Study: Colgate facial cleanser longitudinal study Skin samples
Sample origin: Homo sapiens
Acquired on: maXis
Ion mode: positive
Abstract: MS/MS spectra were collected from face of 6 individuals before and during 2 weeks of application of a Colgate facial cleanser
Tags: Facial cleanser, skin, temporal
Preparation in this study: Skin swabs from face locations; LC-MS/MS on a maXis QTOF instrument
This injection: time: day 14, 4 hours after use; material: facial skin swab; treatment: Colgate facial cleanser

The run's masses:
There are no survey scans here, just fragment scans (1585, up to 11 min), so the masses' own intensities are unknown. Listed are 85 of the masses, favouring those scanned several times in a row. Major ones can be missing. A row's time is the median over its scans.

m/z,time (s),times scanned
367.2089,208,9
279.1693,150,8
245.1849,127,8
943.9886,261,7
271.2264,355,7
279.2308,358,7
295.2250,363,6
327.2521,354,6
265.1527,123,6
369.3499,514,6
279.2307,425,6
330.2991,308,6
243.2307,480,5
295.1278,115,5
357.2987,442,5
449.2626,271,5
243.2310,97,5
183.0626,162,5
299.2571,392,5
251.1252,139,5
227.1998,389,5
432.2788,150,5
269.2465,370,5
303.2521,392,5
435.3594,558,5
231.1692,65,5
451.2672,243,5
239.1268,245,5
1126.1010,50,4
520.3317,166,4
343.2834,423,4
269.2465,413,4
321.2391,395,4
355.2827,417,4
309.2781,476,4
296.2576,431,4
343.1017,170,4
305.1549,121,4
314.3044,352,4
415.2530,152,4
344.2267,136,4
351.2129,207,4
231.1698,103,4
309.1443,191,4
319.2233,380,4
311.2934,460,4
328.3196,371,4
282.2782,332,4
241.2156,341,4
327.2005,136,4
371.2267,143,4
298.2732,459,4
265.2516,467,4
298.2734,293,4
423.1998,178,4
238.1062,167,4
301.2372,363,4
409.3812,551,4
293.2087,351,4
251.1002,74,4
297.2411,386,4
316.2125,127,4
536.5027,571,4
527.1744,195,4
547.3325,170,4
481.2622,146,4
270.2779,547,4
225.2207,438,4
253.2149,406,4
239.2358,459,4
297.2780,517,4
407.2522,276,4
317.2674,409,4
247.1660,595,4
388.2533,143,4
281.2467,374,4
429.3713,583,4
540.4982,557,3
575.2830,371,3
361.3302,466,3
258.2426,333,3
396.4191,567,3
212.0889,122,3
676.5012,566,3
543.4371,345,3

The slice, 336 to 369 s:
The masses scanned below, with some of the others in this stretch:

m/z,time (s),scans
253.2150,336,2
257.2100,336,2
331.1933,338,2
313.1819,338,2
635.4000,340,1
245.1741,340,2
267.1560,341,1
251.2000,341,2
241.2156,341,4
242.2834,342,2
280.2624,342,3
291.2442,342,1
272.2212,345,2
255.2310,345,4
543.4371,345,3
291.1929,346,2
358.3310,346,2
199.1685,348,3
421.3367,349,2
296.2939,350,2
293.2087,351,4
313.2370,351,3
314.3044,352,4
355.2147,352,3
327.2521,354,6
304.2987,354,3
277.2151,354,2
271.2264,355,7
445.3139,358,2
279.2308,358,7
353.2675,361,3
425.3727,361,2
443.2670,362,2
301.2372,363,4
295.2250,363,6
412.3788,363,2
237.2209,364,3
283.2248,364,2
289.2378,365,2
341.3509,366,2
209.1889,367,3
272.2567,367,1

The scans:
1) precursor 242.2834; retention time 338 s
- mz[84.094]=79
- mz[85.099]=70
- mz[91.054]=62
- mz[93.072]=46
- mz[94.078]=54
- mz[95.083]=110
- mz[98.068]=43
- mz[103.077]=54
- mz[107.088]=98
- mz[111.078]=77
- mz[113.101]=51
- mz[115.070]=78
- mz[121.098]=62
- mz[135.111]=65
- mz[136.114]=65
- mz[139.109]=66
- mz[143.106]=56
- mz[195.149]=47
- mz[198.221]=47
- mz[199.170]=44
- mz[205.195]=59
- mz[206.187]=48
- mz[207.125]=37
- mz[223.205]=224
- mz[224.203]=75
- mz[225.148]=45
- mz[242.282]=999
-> Tentative composition C16H36N+.

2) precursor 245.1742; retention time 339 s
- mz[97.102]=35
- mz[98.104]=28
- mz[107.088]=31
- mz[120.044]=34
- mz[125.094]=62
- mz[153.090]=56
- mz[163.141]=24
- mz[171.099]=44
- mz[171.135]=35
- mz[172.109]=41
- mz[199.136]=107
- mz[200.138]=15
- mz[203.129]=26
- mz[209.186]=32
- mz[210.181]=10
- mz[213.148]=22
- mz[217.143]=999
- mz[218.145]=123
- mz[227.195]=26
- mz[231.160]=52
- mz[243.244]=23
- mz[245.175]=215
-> Ion C13H25O4+, likely [M+H]+ of C13H24O4; structure open. (p = 0.90). Likely class: Fatty Acyls. A better scan would help confirm this.
Structure candidates for C13H24O4 [M+H]+, most likely first: Diethyl azelate, CCOC(=O)CCCCCCCC(=O)OCC 0.11 | diethyl 2-hexylpropanedioate, CCCCCCC(C(=O)OCC)C(=O)OCC 0.05 | other 0.84
Peaks: m/z 125.094 C8H13O+ | m/z 217.143 C11H21O4+ (C2H4 lost) | m/z 245.175 C13H25O4+ precursor

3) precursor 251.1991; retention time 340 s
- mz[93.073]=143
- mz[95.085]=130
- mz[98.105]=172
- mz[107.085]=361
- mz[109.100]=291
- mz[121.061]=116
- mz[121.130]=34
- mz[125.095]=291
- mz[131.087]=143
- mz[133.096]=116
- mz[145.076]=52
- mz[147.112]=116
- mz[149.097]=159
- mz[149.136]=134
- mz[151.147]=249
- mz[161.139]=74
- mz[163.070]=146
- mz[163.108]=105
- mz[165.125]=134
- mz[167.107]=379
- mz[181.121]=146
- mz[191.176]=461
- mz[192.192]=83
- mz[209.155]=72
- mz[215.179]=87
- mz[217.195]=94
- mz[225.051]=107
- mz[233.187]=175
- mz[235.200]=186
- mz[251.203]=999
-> Precursor loses H2O to 233.187, 2 H2O to 215.179. Small ions: 167.107 C10H15O2+, 151.147 C11H19+, 149.097 C10H13O+, 95.085 C7H11+.

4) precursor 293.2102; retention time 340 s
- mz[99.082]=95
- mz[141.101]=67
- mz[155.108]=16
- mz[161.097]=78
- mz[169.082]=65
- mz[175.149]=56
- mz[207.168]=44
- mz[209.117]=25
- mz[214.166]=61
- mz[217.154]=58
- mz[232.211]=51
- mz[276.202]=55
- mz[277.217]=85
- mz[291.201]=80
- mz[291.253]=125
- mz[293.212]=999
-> Ion formula C18H29O3+; adduct and structure open. A better scan would help confirm this.

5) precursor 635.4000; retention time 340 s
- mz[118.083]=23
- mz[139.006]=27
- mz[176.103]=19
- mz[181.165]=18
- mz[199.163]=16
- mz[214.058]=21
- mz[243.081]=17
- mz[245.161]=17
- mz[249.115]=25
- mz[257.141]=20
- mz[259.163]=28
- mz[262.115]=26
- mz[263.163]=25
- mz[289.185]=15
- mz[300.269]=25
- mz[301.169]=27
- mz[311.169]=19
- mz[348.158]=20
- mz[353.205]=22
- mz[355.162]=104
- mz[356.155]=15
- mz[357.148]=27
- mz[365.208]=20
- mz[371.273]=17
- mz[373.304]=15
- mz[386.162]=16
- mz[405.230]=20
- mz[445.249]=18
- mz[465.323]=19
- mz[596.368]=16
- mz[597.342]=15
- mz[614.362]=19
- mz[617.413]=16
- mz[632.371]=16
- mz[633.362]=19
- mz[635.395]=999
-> Tentative composition C30H60NaO12+. This ion alone may not settle the call.

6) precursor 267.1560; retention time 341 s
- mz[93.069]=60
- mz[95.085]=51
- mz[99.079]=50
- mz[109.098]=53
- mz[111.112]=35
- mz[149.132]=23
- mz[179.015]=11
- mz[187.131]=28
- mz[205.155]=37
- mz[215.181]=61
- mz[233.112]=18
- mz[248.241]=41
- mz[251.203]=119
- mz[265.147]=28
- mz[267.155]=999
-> Comes out with scan 2, and together they fit one molecule, C13H24O4, as [M+H]+ there and [M+Na]+ here. Going by this scan only: Small ions: 95.085 C7H11+.

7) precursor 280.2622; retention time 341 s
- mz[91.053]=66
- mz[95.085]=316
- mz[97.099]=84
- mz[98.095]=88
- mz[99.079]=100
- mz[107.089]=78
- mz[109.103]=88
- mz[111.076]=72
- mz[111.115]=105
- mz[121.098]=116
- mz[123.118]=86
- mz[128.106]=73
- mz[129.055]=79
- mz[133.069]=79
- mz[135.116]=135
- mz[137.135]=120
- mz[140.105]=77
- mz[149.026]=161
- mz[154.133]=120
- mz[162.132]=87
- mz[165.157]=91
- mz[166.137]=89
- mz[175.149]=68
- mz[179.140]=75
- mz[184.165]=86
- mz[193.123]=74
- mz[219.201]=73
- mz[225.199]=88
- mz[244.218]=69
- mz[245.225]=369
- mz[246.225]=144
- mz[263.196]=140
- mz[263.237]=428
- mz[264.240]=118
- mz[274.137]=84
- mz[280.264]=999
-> Probably FA 18:2 amide, C18H33NO, as [M+H]+.

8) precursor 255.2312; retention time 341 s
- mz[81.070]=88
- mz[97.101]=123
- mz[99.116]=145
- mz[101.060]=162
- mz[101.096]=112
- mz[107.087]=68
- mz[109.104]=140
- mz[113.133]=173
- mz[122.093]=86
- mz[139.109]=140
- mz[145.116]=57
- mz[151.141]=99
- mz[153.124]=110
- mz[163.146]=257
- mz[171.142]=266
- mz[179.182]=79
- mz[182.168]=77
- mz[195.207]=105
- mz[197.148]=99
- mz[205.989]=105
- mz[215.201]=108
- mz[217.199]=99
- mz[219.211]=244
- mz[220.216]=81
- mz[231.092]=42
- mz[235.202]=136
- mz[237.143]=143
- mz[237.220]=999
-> Ion C16H31O2+, likely [M+H]+ of C16H30O2; structure open. (p = 0.90).
Peaks: m/z 81.070 C6H9+ | m/z 97.101 C7H13+ | m/z 99.116 C7H15+ | m/z 101.060 C5H9O2+ | m/z 101.096 C6H13O+ | m/z 113.133 C8H17+ | m/z 215.201 C13H27O2+ (C3H4 lost) | m/z 219.211 C16H27+ (2 H2O lost) | m/z 237.220 C16H29O+ (H2O lost)

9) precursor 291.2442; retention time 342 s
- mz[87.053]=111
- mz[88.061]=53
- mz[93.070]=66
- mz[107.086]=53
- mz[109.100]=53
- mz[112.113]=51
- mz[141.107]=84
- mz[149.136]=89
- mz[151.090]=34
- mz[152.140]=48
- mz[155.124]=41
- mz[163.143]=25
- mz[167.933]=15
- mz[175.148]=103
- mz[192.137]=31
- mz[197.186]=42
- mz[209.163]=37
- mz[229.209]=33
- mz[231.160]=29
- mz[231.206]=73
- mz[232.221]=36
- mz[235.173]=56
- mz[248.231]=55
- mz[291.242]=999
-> Ion formula C18H31N2O+; adduct and structure open. A better scan would help confirm this.

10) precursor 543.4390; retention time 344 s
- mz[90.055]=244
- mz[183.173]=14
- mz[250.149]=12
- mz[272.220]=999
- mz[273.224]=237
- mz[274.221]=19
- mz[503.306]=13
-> Ion formula C30H59N2O6+; adduct and structure open. (p = 0.99). Likely class: Carboxylic acids and derivatives.
Peaks: m/z 90.055 C3H8NO2+ | m/z 272.220 C15H30NO3+

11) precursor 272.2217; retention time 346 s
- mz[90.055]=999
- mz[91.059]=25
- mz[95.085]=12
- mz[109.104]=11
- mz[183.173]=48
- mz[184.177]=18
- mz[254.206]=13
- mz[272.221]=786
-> [M+H]+ of C15H29NO3; probably 2-(dodecanoylamino)propanoic acid, CCCCCCCCCCCC(=O)NC(C)C(=O)O or a near isomer. (p = 0.82).
Structure candidates for C15H29NO3 [M+H]+, most likely first: 2-(dodecanoylamino)propanoic acid, CCCCCCCCCCCC(=O)NC(C)C(=O)O 0.40 | N-Dodecanoyl-N-methylglycine, CCCCCCCCCCCC(=O)N(C)CC(=O)O 0.17 | other 0.43
Peaks: m/z 90.055 C3H8NO2+ | m/z 183.173 C12H23O+ (C3H7NO2 lost) | m/z 272.221 C15H30NO3+ precursor

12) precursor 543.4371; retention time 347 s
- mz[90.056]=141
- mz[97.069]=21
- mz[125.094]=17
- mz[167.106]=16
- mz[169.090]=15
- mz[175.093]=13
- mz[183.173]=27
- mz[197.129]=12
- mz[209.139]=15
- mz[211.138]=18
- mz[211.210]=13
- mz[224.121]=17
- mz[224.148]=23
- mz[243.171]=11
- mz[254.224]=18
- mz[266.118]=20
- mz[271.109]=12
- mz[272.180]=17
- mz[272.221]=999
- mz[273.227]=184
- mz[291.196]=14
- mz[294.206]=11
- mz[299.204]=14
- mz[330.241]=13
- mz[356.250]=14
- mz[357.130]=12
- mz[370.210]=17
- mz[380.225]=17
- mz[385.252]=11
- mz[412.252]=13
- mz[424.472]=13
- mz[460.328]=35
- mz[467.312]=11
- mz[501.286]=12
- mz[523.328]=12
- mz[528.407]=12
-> Comes out with scan 11, and the two masses fit one molecule, C15H29NO3, as [M+H]+ there and [2M+H]+ here. So this ion is probably C30H59N2O6+.
Peaks: m/z 90.056 C3H8NO2+ | m/z 272.221 C15H30NO3+

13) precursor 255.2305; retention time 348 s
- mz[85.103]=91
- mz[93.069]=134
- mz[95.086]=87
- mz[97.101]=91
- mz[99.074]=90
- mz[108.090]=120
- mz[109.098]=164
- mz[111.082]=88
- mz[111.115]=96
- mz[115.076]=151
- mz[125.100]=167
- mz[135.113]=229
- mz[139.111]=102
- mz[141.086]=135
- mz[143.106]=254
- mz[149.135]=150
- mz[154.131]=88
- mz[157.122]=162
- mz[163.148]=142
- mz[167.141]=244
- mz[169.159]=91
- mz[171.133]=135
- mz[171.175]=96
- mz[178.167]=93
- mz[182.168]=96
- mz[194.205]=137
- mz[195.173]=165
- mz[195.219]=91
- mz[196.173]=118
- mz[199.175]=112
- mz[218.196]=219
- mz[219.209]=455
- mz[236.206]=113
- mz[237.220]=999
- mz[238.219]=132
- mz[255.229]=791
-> Ion formula C16H31O2+; adduct and structure open. (p = 0.99).
Peaks: m/z 93.069 C7H9+ | m/z 95.086 C7H11+ | m/z 97.101 C7H13+ | m/z 111.115 C8H15+ | m/z 115.076 C6H11O2+ | m/z 139.111 C9H15O+ | m/z 143.106 C8H15O2+ | m/z 157.122 C9H17O2+ (C7H14 lost) | m/z 169.159 C11H21O+ (C5H10O lost) | m/z 171.175 C11H23O+ (C5H8O lost) | m/z 195.173 C13H23O+ (C3H8O lost) | m/z 219.209 C16H27+ (2 H2O lost) | m/z 237.220 C16H29O+ (H2O lost) | m/z 255.229 C16H31O2+ precursor

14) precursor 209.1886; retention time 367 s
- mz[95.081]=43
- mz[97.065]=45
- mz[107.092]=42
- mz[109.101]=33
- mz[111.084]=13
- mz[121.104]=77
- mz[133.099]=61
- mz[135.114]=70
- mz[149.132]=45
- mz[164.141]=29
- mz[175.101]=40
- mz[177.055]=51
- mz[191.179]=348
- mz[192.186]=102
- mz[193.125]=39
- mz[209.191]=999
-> Ion formula C14H25O+; adduct and structure open. A better scan would help confirm this. (p = 0.98).
Peaks: m/z 97.065 C6H9O+ | m/z 109.101 C8H13+ | m/z 149.132 C11H17+ (C3H8O lost) | m/z 191.179 C14H23+ (H2O lost) | m/z 209.191 C14H25O+ precursor

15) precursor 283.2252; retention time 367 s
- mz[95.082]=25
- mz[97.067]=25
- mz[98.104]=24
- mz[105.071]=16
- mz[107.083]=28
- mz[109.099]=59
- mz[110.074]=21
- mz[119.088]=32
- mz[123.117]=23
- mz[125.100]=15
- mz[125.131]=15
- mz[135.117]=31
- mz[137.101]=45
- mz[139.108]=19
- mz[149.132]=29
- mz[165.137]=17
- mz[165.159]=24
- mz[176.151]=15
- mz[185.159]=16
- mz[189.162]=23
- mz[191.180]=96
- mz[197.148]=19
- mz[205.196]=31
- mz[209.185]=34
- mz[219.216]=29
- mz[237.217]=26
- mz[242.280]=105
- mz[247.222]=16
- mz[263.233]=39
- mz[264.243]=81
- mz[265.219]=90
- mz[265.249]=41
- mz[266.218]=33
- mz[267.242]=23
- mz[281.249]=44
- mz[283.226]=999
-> Ion formula C17H31O3+; adduct and structure open. A better scan would help confirm this.

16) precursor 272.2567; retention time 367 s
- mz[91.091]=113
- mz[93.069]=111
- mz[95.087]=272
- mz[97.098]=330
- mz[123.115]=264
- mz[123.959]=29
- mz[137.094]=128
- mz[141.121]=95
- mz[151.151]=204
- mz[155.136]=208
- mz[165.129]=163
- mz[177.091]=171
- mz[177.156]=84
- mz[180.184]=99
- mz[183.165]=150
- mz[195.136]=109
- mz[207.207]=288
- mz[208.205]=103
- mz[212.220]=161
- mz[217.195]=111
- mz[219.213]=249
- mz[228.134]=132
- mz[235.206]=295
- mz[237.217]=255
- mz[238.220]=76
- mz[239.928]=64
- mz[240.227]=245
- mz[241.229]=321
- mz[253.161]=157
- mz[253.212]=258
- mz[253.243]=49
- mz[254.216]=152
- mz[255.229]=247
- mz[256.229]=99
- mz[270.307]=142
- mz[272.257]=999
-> Tentative composition C16H34NO2+. Much of the strong signal is not assigned to this ion.

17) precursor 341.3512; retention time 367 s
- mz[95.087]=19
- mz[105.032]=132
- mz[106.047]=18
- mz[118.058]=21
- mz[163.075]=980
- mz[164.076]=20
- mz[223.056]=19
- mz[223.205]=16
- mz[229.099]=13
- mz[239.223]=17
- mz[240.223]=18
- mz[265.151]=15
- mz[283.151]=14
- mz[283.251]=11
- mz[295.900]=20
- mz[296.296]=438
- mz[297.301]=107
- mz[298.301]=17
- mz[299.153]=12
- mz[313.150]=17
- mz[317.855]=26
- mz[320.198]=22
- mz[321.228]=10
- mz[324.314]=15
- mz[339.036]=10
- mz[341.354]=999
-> Ion formula C21H45N2O+; adduct and structure open. A better scan would help confirm this.

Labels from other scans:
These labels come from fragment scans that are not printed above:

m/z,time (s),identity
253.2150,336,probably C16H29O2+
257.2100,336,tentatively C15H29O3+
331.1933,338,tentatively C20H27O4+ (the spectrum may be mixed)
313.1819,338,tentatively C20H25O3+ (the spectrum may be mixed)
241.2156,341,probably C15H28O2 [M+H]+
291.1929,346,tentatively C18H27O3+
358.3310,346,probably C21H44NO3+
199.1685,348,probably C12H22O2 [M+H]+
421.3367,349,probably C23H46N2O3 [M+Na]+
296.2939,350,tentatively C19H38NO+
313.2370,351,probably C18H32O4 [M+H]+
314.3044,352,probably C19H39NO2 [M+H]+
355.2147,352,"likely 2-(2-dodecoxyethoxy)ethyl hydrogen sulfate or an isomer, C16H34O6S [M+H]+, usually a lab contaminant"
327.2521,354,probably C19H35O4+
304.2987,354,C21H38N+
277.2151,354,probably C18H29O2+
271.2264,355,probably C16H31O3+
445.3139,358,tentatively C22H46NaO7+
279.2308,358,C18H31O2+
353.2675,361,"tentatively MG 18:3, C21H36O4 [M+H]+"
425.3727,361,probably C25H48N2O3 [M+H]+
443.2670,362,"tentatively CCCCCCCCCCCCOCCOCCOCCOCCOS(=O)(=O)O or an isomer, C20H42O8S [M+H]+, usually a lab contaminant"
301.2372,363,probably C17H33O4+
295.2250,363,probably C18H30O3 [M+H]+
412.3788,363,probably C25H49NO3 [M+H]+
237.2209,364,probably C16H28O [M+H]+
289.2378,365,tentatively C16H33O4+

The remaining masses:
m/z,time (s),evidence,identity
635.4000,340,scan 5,tentatively C30H60NaO12+
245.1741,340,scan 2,probably C13H24O4 [M+H]+
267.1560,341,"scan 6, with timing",probably [M+Na]+ of the molecule that gives 245.1741 (C13H24O4)
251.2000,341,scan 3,unknown
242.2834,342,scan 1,tentatively C16H36N+
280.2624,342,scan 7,"likely FA 18:2 amide, C18H33NO [M+H]+"
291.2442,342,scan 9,probably C18H31N2O+
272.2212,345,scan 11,"likely 2-(dodecanoylamino)propanoic acid or an isomer, C15H29NO3 [M+H]+"
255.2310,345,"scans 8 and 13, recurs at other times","probably C16H30O2 [M+H]+ (perhaps background, or a peak's tail)"
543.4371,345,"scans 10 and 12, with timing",probably [2M+H]+ of the molecule that gives 272.2212 (likely 2-(dodecanoylamino)propanoic acid or an isomer)
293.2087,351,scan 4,probably C18H29O3+
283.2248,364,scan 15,probably C17H31O3+
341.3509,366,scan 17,probably C21H45N2O+
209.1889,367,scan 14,probably C14H25O+
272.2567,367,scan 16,tentatively C16H34NO2+ (the spectrum may be mixed)

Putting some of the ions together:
- At 340 s, 2 masses probably come from one molecule, C13H24O4: 245.1741 [M+H]+ and 267.1560 [M+Na]+.
- At 345 s, 2 masses probably come from one molecule, likely 2-(dodecanoylamino)propanoic acid or an isomer (C15H29NO3): 272.2212 [M+H]+ and 543.4371 [2M+H]+.